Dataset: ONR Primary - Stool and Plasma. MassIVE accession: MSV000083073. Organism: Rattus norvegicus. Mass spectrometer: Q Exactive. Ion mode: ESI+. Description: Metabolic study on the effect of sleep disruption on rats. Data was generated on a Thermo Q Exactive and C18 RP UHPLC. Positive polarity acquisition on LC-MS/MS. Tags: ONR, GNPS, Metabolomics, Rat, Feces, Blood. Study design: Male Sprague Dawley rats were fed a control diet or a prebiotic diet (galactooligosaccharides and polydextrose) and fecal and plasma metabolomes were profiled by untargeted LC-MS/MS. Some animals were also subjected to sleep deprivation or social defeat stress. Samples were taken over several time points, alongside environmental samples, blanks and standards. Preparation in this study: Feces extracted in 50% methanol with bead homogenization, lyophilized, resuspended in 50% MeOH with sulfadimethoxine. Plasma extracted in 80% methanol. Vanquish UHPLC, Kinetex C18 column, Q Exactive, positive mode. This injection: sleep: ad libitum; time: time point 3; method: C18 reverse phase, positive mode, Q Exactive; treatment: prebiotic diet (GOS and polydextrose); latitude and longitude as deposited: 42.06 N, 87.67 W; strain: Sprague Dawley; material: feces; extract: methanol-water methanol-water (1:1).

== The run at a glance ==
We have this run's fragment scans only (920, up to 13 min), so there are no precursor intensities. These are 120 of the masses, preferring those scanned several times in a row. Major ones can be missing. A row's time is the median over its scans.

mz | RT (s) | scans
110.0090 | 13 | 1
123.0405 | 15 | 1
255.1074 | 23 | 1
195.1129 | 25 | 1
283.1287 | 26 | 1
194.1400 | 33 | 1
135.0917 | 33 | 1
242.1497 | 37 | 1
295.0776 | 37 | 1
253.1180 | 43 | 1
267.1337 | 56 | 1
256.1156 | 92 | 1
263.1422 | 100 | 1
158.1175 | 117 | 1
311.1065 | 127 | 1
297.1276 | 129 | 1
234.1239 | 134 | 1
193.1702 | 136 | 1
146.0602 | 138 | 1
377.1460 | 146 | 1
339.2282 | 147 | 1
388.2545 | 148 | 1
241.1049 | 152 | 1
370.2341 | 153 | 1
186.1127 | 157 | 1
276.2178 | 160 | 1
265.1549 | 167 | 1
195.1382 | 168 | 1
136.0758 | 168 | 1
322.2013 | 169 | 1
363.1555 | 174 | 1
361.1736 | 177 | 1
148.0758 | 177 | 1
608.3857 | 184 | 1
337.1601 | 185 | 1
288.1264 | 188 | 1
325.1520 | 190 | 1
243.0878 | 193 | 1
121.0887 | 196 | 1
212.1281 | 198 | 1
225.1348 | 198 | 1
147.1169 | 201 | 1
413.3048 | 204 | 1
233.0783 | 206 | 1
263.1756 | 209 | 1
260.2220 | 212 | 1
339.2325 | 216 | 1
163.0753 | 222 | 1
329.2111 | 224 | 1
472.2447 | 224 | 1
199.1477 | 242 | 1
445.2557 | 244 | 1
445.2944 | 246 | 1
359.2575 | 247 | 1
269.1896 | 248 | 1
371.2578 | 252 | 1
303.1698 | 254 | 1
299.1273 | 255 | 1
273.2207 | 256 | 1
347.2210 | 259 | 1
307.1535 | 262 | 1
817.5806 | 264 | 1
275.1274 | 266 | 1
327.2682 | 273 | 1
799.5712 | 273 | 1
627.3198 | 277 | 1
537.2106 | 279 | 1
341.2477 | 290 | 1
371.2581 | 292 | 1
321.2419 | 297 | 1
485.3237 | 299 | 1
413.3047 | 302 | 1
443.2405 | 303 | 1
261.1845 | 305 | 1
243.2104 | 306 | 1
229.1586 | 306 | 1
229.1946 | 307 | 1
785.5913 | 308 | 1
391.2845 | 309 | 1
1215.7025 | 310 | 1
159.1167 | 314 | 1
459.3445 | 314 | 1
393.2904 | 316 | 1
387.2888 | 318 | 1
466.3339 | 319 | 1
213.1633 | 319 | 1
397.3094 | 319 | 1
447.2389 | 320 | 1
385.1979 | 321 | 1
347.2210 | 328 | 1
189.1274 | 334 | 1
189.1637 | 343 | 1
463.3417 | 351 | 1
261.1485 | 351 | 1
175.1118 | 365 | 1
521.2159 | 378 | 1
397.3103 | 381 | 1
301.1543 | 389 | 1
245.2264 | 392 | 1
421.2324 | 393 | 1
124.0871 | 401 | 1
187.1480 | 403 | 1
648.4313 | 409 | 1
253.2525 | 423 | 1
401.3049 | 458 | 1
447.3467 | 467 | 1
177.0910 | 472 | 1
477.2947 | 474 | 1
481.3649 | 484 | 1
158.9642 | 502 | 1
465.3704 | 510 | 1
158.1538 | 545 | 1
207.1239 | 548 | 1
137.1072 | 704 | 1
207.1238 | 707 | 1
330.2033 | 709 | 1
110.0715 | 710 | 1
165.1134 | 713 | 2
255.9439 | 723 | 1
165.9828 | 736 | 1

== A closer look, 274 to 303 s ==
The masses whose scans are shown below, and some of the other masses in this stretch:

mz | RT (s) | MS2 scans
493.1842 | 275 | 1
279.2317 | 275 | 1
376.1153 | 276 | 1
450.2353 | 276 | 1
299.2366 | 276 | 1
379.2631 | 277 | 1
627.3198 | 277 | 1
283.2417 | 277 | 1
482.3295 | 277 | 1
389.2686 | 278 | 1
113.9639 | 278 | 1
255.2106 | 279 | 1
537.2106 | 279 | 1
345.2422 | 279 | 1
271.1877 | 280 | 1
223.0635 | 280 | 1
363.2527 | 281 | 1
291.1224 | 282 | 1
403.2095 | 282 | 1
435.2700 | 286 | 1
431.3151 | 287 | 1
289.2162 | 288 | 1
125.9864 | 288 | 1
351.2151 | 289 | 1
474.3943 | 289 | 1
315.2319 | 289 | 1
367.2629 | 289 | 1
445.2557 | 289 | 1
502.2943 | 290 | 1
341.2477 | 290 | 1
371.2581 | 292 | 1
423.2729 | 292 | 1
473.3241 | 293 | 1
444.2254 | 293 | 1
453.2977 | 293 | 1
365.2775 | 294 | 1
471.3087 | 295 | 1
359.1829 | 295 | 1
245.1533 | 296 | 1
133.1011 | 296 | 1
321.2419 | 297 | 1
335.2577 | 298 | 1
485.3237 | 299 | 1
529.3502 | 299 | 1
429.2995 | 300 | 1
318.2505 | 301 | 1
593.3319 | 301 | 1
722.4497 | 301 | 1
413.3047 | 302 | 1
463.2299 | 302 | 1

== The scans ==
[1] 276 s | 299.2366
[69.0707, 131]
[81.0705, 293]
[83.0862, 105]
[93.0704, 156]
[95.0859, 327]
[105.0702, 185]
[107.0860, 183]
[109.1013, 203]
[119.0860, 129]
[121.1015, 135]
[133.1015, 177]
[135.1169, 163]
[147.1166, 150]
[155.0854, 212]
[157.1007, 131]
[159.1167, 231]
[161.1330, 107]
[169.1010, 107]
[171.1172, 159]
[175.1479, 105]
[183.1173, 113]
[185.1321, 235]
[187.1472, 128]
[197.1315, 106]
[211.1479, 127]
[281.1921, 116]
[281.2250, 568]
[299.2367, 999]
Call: The ion is C21H31O+. (p = 1.00).
Structure candidates, most likely first:
- 5beta-pregnan-3,20-dione, CC(=O)C1CCC2C3CCC4CC(=O)CCC4(C)C3CCC12C as [M+H-H2O]+, p=36%
- CC(=O)C1CCC2C3C=CC4=CCCCC4(C)C3CCC12C as [M+H]+, p=11%
- other, p=53%
Peaks:
- 69.0707: C5H9+
- 81.0705: C6H9+
- 83.0862: C6H11+
- 93.0704: C7H9+
- 95.0859: C7H11+
- 105.0702: C8H9+
- 107.0860: C8H11+
- 109.1013: C8H13+
- 119.0860: C9H11+
- 121.1015: C9H13+
- 133.1015: C10H13+
- 135.1169: C10H15+
- 147.1166: C11H15+
- 155.0854: C12H11+
- 157.1007: C12H13+
- 159.1167: C12H15+
- 161.1330: C12H17+
- 169.1010: C13H13+
- 171.1172: C13H15+
- 175.1479: C13H19+
- 183.1173: C14H15+
- 185.1321: C14H17+
- 211.1479: C16H19+ loss of C5H12O
- 299.2367: C21H31O+ precursor

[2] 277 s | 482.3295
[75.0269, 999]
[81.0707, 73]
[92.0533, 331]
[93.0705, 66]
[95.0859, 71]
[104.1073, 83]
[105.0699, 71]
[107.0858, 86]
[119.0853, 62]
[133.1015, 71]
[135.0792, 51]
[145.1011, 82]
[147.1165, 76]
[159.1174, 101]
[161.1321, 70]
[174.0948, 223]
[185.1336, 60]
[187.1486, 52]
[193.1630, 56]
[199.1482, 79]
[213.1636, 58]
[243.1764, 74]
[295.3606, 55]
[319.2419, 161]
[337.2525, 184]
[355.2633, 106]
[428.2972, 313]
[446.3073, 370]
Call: [M+H]+ of C27H47NO4S; best candidate, uncertain: CSCCNC(=O)CCC(C)C1CCC2C3C(O)C(O)C4CC(O)CCC4(C)C3CCC12C. (p = 0.55).
Structure candidates for C27H47NO4S [M+H]+, most likely first:
- CSCCNC(=O)CCC(C)C1CCC2C3C(O)C(O)C4CC(O)CCC4(C)C3CCC12C, p=55%
- CSCCNC(=O)CCC(C)C1CCC2C3C(O)CC4CC(O)CCC4(C)C3CC(O)C12C, p=17%
- other, p=28%
Peaks:
- 75.0269: C3H7S+
- 81.0707: C6H9+
- 92.0533: C3H10NS+
- 93.0705: C7H9+
- 95.0859: C7H11+
- 104.1073: C5H14NO+
- 105.0699: C8H9+
- 107.0858: C8H11+
- 119.0853: C9H11+
- 133.1015: C10H13+
- 145.1011: C11H13+
- 147.1165: C11H15+
- 159.1174: C12H15+
- 161.1321: C12H17+
- 174.0948: C8H16NOS+
- 185.1336: C14H17+
- 187.1486: C14H19+
- 199.1482: C15H19+
- 213.1636: C16H21+
- 319.2419: C24H31+
- 337.2525: C24H33O+
- 355.2633: C24H35O2+
- 428.2972: C27H42NOS+ loss of 3 H2O

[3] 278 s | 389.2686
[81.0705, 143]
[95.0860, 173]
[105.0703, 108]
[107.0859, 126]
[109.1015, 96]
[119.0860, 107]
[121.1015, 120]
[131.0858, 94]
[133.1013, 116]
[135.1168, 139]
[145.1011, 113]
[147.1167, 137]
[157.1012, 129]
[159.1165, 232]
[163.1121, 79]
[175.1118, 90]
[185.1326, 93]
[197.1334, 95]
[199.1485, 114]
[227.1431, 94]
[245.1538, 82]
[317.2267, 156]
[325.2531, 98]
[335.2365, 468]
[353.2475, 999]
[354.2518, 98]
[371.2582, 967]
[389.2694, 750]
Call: Ion C24H37O4+, likely [M+H-2H2O]+ of C24H40O6; structure open. (p = 0.82). Class: Steroids and steroid derivatives.
Structure candidates, most likely first:
- 3beta,7alpha,12alpha-Trihydroxychol-5-en-24-oic Acid, CC(CCC(=O)O)C1CCC2C3C(O)C=C4CC(O)CCC4(C)C3CC(O)C12C as [M+H-H2O]+, p=11%
- CC(CCC(=O)O)C1CCC2C3C(O)C(O)C4CC(O)CCC4(C)C3CC(O)C12C as [M+H-2H2O]+, p=5%
- CC(CCC(=O)O)C1CCC2C3C(=O)C(O)C4CC(O)CCC4(C)C3CCC12C as [M+H-H2O]+, p=4%
- other, p=80%
Peaks:
- 81.0705: C6H9+
- 95.0860: C7H11+
- 105.0703: C8H9+
- 107.0859: C8H11+
- 109.1015: C8H13+
- 119.0860: C9H11+
- 121.1015: C9H13+
- 131.0858: C10H11+
- 133.1013: C10H13+
- 135.1168: C10H15+
- 145.1011: C11H13+
- 147.1167: C11H15+
- 157.1012: C12H13+
- 159.1165: C12H15+
- 163.1121: C11H15O+
- 175.1118: C12H15O+
- 185.1326: C14H17+
- 197.1334: C15H17+
- 199.1485: C15H19+
- 227.1431: C16H19O+
- 245.1538: C16H21O2+
- 317.2267: C24H29+
- 325.2531: C23H33O+ loss of CH2O2 + H2O
- 335.2365: C24H31O+ loss of 3 H2O
- 353.2475: C24H33O2+ loss of 2 H2O
- 371.2582: C24H35O3+ loss of H2O
- 389.2694: C24H37O4+ precursor

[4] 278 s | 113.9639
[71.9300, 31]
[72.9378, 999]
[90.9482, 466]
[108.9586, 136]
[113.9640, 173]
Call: Probably not a sample metabolite as such: iron adduct ion, FeC2H4NO+. (p = 0.97)

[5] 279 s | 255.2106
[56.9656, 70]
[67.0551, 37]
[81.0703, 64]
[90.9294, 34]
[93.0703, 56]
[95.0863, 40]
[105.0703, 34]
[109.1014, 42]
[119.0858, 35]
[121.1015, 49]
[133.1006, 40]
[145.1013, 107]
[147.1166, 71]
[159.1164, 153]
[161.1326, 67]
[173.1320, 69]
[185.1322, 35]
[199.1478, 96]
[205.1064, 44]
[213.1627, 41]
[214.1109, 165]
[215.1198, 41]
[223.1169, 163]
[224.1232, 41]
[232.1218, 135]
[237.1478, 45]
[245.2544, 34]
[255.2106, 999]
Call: Best ion formula, uncertain: C19H27+. This scan alone may not settle the call. (p = 0.79).
Peaks:
- 67.0551: C5H7+
- 81.0703: C6H9+
- 93.0703: C7H9+
- 95.0863: C7H11+
- 105.0703: C8H9+
- 109.1014: C8H13+
- 119.0858: C9H11+
- 121.1015: C9H13+
- 133.1006: C10H13+
- 145.1013: C11H13+
- 147.1166: C11H15+
- 159.1164: C12H15+ loss of C7H12
- 161.1326: C12H17+ loss of C7H10
- 173.1320: C13H17+ loss of C6H10
- 185.1322: C14H17+ loss of C5H10
- 199.1478: C15H19+ loss of C4H8
- 255.2106: C19H27+ precursor

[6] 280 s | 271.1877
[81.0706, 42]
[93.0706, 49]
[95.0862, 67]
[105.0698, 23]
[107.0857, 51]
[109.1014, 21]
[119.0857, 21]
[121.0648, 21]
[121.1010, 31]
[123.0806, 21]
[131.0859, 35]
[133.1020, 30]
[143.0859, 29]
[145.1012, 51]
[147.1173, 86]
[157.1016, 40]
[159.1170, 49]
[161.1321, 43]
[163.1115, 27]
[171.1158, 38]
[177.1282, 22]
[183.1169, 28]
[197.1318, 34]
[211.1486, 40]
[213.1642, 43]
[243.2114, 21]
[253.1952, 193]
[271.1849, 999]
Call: No formula scored well. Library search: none.

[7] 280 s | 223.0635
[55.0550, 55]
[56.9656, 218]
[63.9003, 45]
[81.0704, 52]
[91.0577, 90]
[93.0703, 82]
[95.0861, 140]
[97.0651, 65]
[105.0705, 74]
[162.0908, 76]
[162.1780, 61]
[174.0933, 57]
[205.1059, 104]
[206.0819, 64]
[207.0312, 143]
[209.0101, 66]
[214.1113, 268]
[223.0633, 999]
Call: Low-mass fragments fit 105.0705 C8H9+, 97.0651 C6H9O+, 95.0861 C7H11+, 93.0703 C7H9+, 81.0704 C6H9+. No formula scored well. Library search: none.

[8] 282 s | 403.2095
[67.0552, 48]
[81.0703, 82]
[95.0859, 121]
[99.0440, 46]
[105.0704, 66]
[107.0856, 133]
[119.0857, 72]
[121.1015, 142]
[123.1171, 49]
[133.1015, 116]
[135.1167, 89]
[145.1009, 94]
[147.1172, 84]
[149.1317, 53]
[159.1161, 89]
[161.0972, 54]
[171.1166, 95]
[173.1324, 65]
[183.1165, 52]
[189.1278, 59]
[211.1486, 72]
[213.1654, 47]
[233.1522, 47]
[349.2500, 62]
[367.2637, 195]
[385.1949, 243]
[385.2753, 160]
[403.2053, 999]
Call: Low-mass fragments fit 173.1324 C13H17+, 171.1166 C13H15+, 147.1172 C11H15+, 145.1009 C11H13+, 135.1167 C10H15+, 133.1015 C10H13+, 123.1171 C9H15+, 121.1015 C9H13+, 119.0857 C9H11+, 107.0856 C8H11+, 105.0704 C8H9+, 99.0440 C5H7O2+, 95.0859 C7H11+, 81.0703 C6H9+. No formula scored well. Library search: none.

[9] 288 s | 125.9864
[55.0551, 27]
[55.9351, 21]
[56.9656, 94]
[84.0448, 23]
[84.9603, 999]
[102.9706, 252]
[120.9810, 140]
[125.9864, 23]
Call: Probably not a sample metabolite as such: calcium adduct ion, CaC3H4NO2+. (p = 0.65)

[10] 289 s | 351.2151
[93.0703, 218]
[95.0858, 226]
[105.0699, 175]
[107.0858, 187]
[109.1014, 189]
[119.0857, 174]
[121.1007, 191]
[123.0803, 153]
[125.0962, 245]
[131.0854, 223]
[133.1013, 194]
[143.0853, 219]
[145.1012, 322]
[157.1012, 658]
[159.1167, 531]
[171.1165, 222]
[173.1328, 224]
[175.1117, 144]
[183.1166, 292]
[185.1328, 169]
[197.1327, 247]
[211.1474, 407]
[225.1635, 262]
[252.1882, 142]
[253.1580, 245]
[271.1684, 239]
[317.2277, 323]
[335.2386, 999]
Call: Best ion formula, uncertain: C20H31O5+. (p = 0.64).
Peaks:
- 93.0703: C7H9+
- 95.0858: C7H11+
- 105.0699: C8H9+
- 107.0858: C8H11+
- 109.1014: C8H13+
- 119.0857: C9H11+
- 121.1007: C9H13+
- 123.0803: C8H11O+
- 125.0962: C8H13O+
- 131.0854: C10H11+
- 133.1013: C10H13+
- 143.0853: C11H11+
- 145.1012: C11H13+
- 157.1012: C12H13+
- 159.1167: C12H15+
- 171.1165: C13H15+
- 173.1328: C13H17+
- 175.1117: C12H15O+
- 183.1166: C14H15+
- 185.1328: C14H17+
- 225.1635: C17H21+
- 252.1882: C19H24+•
- 253.1580: C18H21O+

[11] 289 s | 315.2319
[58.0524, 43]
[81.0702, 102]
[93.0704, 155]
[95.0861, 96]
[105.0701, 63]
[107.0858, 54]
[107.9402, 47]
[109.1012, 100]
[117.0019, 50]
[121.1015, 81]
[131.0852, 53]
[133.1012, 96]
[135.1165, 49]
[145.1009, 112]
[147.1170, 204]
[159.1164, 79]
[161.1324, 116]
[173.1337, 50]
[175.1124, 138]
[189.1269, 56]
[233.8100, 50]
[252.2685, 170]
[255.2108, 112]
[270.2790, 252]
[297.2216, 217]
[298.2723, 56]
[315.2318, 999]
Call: The ion is C21H31O2+. (p = 1.00). Class: Steroids and steroid derivatives.
Structure candidates, most likely first:
- Alfaxalone, CC(=O)C1CCC2C3CCC4CC(O)CCC4(C)C3C(=O)CC12C as [M+H-H2O]+, p=28%
- 16-Dehydropregnenolone, CC(=O)C1=CCC2C3CC=C4CC(O)CCC4(C)C3CCC12C as [M+H]+, p=9%
- 17alpha-hydroxypregnenolone, CC(=O)C1(O)CCC2C3CC=C4CC(O)CCC4(C)C3CCC21C as [M+H-H2O]+, p=9%
- CC(=O)C1=CCC2C3CCC4CCCCC4(C)C3C(=O)CC12C as [M+H]+, p=8%
- other, p=46%
Peaks:
- 81.0702: C6H9+
- 93.0704: C7H9+
- 95.0861: C7H11+
- 105.0701: C8H9+
- 107.0858: C8H11+
- 109.1012: C8H13+
- 121.1015: C9H13+
- 131.0852: C10H11+
- 133.1012: C10H13+
- 135.1165: C10H15+
- 145.1009: C11H13+
- 147.1170: C11H15+
- 159.1164: C12H15+
- 161.1324: C12H17+
- 175.1124: C12H15O+
- 189.1269: C13H17O+
- 255.2108: C19H27+ loss of C2H4O2
- 297.2216: C21H29O+ loss of H2O
- 315.2318: C21H31O2+ precursor

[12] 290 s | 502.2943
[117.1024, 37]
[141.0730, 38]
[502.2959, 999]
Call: Best ion formula, uncertain: C27H45NNaO4S+. This ion alone may not settle the call. (p = 0.65).
Peaks:
- 141.0730: C8H13S+
- 502.2959: C27H45NNaO4S+ precursor

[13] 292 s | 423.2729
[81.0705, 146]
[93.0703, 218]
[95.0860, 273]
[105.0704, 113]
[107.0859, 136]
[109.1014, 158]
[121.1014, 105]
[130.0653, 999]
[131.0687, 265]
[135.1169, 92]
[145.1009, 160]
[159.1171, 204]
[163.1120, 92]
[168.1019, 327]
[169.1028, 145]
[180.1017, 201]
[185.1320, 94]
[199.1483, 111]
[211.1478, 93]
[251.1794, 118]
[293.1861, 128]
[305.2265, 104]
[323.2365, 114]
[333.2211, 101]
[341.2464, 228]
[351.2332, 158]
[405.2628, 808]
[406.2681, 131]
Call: Ion C24H39O6+, likely [M+H]+ of C24H38O6; structure open. This scan alone may not settle the call. (p = 0.79).
Peaks:
- 81.0705: C6H9+
- 93.0703: C7H9+
- 95.0860: C7H11+
- 105.0704: C8H9+
- 107.0859: C8H11+
- 109.1014: C8H13+
- 121.1014: C9H13+
- 135.1169: C10H15+
- 145.1009: C11H13+
- 159.1171: C12H15+
- 163.1120: C11H15O+
- 185.1320: C14H17+
- 199.1483: C15H19+
- 211.1478: C16H19+
- 305.2265: C23H29+
- 323.2365: C23H31O+
- 333.2211: C24H29O+
- 351.2332: C24H31O2+
- 405.2628: C24H37O5+ loss of H2O

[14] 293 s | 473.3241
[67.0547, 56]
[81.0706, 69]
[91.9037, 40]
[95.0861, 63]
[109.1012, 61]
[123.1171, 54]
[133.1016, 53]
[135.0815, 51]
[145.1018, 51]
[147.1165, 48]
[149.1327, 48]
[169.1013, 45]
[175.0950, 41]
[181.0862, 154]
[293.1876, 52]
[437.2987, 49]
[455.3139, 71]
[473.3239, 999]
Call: Best ion formula, uncertain: C29H45O5+. This scan alone may not settle the call. (p = 0.54).
Peaks:
- 67.0547: C5H7+
- 81.0706: C6H9+
- 95.0861: C7H11+
- 109.1012: C8H13+
- 123.1171: C9H15+
- 133.1016: C10H13+
- 135.0815: C9H11O+
- 145.1018: C11H13+
- 147.1165: C11H15+
- 149.1327: C11H17+
- 169.1013: C13H13+
- 181.0862: C10H13O3+
- 473.3239: C29H45O5+ precursor

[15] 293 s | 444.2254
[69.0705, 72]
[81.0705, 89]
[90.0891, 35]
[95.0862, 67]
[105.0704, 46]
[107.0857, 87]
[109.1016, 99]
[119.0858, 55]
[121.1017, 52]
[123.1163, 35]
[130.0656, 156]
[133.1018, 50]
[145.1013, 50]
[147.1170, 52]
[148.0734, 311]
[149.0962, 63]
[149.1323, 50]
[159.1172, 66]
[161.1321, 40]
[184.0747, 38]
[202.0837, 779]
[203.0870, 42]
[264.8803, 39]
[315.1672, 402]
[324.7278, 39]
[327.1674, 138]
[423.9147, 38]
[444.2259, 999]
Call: Best ion formula, uncertain: C25H31N3NaO3+. This scan alone may not settle the call. (p = 0.87).
Peaks:
- 69.0705: C5H9+
- 81.0705: C6H9+
- 95.0862: C7H11+
- 105.0704: C8H9+
- 107.0857: C8H11+
- 109.1016: C8H13+
- 119.0858: C9H11+
- 121.1017: C9H13+
- 123.1163: C9H15+
- 130.0656: C9H8N+
- 133.1018: C10H13+
- 145.1013: C11H13+
- 147.1170: C11H15+
- 148.0734: C7H11NNaO+
- 149.0962: C10H13O+
- 149.1323: C11H17+
- 159.1172: C12H15+
- 161.1321: C12H17+
- 202.0837: C10H13NNaO2+
- 315.1672: C16H24N2NaO3+
- 327.1674: C17H24N2NaO3+
- 444.2259: C25H31N3NaO3+ precursor

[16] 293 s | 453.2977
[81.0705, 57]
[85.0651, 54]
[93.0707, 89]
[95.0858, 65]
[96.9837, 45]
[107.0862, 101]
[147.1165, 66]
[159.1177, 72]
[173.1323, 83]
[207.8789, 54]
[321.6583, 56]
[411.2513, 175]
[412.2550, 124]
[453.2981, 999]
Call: Best ion formula, uncertain: C27H42NaO4+. (p = 0.55).
Structure candidates for C27H42O4 [M+Na]+, most likely first:
- CC(CCCC(C)C1CCC2C3C(O)CC4=CC(=O)CCC4(C)C3CCC12C)C(=O)O, p=21%
- 23S,25-dihydroxy-24-oxocholecalciferol, C=C1CCC(O)CC1=CC=C1CCCC2(C)C1CCC2C(C)CC(O)C(=O)C(C)(C)O, p=4%
- other, p=75%
Peaks:
- 81.0705: C6H9+
- 85.0651: C5H9O+
- 93.0707: C7H9+
- 95.0858: C7H11+
- 107.0862: C8H11+
- 147.1165: C11H15+
- 159.1177: C12H15+
- 173.1323: C13H17+
- 411.2513: C24H36NaO4+ loss of C3H6
- 453.2981: C27H42NaO4+ precursor

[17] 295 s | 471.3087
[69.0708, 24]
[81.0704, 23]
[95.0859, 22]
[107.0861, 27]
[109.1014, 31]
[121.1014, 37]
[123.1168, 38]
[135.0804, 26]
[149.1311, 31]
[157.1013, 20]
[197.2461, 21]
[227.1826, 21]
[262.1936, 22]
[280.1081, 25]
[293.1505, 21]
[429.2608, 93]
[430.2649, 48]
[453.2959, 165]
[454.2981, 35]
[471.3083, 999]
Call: Best ion formula, uncertain: C27H44NaO5+. This scan alone may not settle the call. (p = 0.73).
Peaks:
- 69.0708: C5H9+
- 81.0704: C6H9+
- 95.0859: C7H11+
- 107.0861: C8H11+
- 109.1014: C8H13+
- 121.1014: C9H13+
- 123.1168: C9H15+
- 135.0804: C9H11O+
- 157.1013: C12H13+
- 262.1936: C17H26O2+•
- 429.2608: C24H38NaO5+ loss of C3H6
- 471.3083: C27H44NaO5+ precursor

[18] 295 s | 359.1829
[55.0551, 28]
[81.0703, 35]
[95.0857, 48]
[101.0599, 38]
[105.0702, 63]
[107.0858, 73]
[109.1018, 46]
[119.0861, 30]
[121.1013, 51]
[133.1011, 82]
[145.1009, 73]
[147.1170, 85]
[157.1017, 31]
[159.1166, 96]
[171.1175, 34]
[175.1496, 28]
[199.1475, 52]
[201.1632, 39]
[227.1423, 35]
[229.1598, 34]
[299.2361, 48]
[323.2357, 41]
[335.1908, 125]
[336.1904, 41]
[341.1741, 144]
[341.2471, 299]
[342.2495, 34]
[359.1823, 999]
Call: Ion C19H28NaO5+, likely [M+Na]+ of C19H28O5; structure open. (p = 0.89).
Peaks:
- 55.0551: C4H7+
- 81.0703: C6H9+
- 95.0857: C7H11+
- 101.0599: C5H9O2+
- 105.0702: C8H9+
- 107.0858: C8H11+
- 109.1018: C8H13+
- 119.0861: C9H11+
- 121.1013: C9H13+
- 133.1011: C10H13+
- 145.1009: C11H13+
- 147.1170: C11H15+
- 157.1017: C12H13+
- 159.1166: C12H15+
- 171.1175: C13H15+
- 199.1475: C15H19+
- 201.1632: C15H21+
- 227.1423: C16H19O+
- 229.1598: C16H21O+
- 359.1823: C19H28NaO5+ precursor

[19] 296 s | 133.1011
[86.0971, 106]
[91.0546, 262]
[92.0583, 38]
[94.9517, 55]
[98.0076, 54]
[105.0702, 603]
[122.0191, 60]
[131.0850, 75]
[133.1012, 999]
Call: Mass differences fit C2H4 to 105.0702, C3H6 to 91.0546. Low-mass fragments fit 105.0702 C8H9+, 91.0546 C7H7+. No formula scored well. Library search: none.

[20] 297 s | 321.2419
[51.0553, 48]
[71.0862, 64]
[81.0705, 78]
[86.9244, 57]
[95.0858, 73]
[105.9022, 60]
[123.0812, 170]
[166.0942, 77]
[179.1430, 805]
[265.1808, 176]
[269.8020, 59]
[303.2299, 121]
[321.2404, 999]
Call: Mass differences fit C4H8 to 265.1808. Formula candidates: C20H33O3+, score 0.94. If C20H33O3+: fragment formulas: 265.1808 C16H25O3+, 179.1430 C12H19O+, 123.0812 C8H11O+, 95.0858 C7H11+, 81.0705 C6H9+, 71.0862 C5H11+. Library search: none.

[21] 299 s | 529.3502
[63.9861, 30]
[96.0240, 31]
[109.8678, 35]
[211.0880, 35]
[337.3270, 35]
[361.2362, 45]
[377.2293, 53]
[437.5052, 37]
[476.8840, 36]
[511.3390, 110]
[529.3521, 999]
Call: Best ion formula, uncertain: C30H50NaO6+.

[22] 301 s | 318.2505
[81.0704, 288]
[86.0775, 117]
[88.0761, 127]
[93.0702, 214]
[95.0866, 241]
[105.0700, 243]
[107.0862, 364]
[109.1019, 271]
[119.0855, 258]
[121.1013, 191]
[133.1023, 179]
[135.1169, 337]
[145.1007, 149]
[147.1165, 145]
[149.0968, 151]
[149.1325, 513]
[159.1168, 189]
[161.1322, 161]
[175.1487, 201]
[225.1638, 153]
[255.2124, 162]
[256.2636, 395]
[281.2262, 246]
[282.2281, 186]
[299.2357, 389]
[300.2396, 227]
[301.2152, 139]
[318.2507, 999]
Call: The ion is C21H33O2+. What was isolated is the M+1 isotope of that ion. (p = 0.90)

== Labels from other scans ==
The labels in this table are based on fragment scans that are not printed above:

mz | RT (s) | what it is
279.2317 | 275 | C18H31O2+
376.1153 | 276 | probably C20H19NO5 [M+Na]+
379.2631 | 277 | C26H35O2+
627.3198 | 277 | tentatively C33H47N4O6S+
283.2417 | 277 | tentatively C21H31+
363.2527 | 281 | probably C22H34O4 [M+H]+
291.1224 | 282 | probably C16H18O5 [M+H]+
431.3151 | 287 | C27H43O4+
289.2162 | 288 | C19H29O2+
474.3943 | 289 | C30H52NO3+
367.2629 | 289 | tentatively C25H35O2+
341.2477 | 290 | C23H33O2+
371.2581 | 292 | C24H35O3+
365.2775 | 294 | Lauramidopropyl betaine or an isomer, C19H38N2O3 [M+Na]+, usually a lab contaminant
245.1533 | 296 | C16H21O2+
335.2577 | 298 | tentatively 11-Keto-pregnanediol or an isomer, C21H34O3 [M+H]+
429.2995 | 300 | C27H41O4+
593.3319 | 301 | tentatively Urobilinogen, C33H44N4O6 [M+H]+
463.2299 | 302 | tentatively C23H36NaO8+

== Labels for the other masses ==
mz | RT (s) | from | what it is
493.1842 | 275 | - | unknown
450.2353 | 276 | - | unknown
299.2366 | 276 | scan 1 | C21H31O+
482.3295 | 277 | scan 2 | tentatively CSCCNC(=O)CCC(C)C1CCC2C3C(O)C(O)C4CC(O)CCC4(C)C3CCC12C, C27H47NO4S [M+H]+
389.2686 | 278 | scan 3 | probably C24H40O6 [M+H-2H2O]+
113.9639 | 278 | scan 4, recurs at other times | probably an iron adduct ion (perhaps background, or a peak's tail)
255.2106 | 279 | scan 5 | tentatively C19H27+
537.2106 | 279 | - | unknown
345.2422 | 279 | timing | probably [M+H-H2O]+ of the molecule that gives 363.2527 (C22H34O4)
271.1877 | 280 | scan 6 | unknown
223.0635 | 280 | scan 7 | unknown
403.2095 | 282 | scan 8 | unknown
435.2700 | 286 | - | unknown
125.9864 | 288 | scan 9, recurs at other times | probably a calcium adduct ion (perhaps background, or a peak's tail)
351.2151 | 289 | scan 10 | tentatively C20H31O5+
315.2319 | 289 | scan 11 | C21H31O2+
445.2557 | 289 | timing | probably [M+Na]+ of the molecule that gives 423.2729 (C24H38O6)
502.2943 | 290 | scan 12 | tentatively C27H45NNaO4S+
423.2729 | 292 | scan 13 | probably C24H38O6 [M+H]+
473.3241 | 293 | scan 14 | tentatively C29H45O5+
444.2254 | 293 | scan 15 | tentatively C25H31N3NaO3+
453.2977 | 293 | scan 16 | tentatively C27H42NaO4+
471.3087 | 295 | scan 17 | tentatively C27H44NaO5+
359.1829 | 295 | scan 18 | probably C19H28O5 [M+Na]+
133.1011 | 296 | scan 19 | unknown
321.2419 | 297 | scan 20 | unknown
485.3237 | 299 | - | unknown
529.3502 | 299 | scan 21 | tentatively C30H50NaO6+
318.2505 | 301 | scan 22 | perhaps an isotope peak of C21H33O2+
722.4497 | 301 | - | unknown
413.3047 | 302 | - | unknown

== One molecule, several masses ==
- At 281 s, 2 masses probably come from one molecule, C22H34O4: 363.2527 [M+H]+ and 345.2422 [M+H-H2O]+.
- At 292 s, 2 masses probably come from one molecule, C24H38O6: 423.2729 [M+H]+ and 445.2557 [M+Na]+.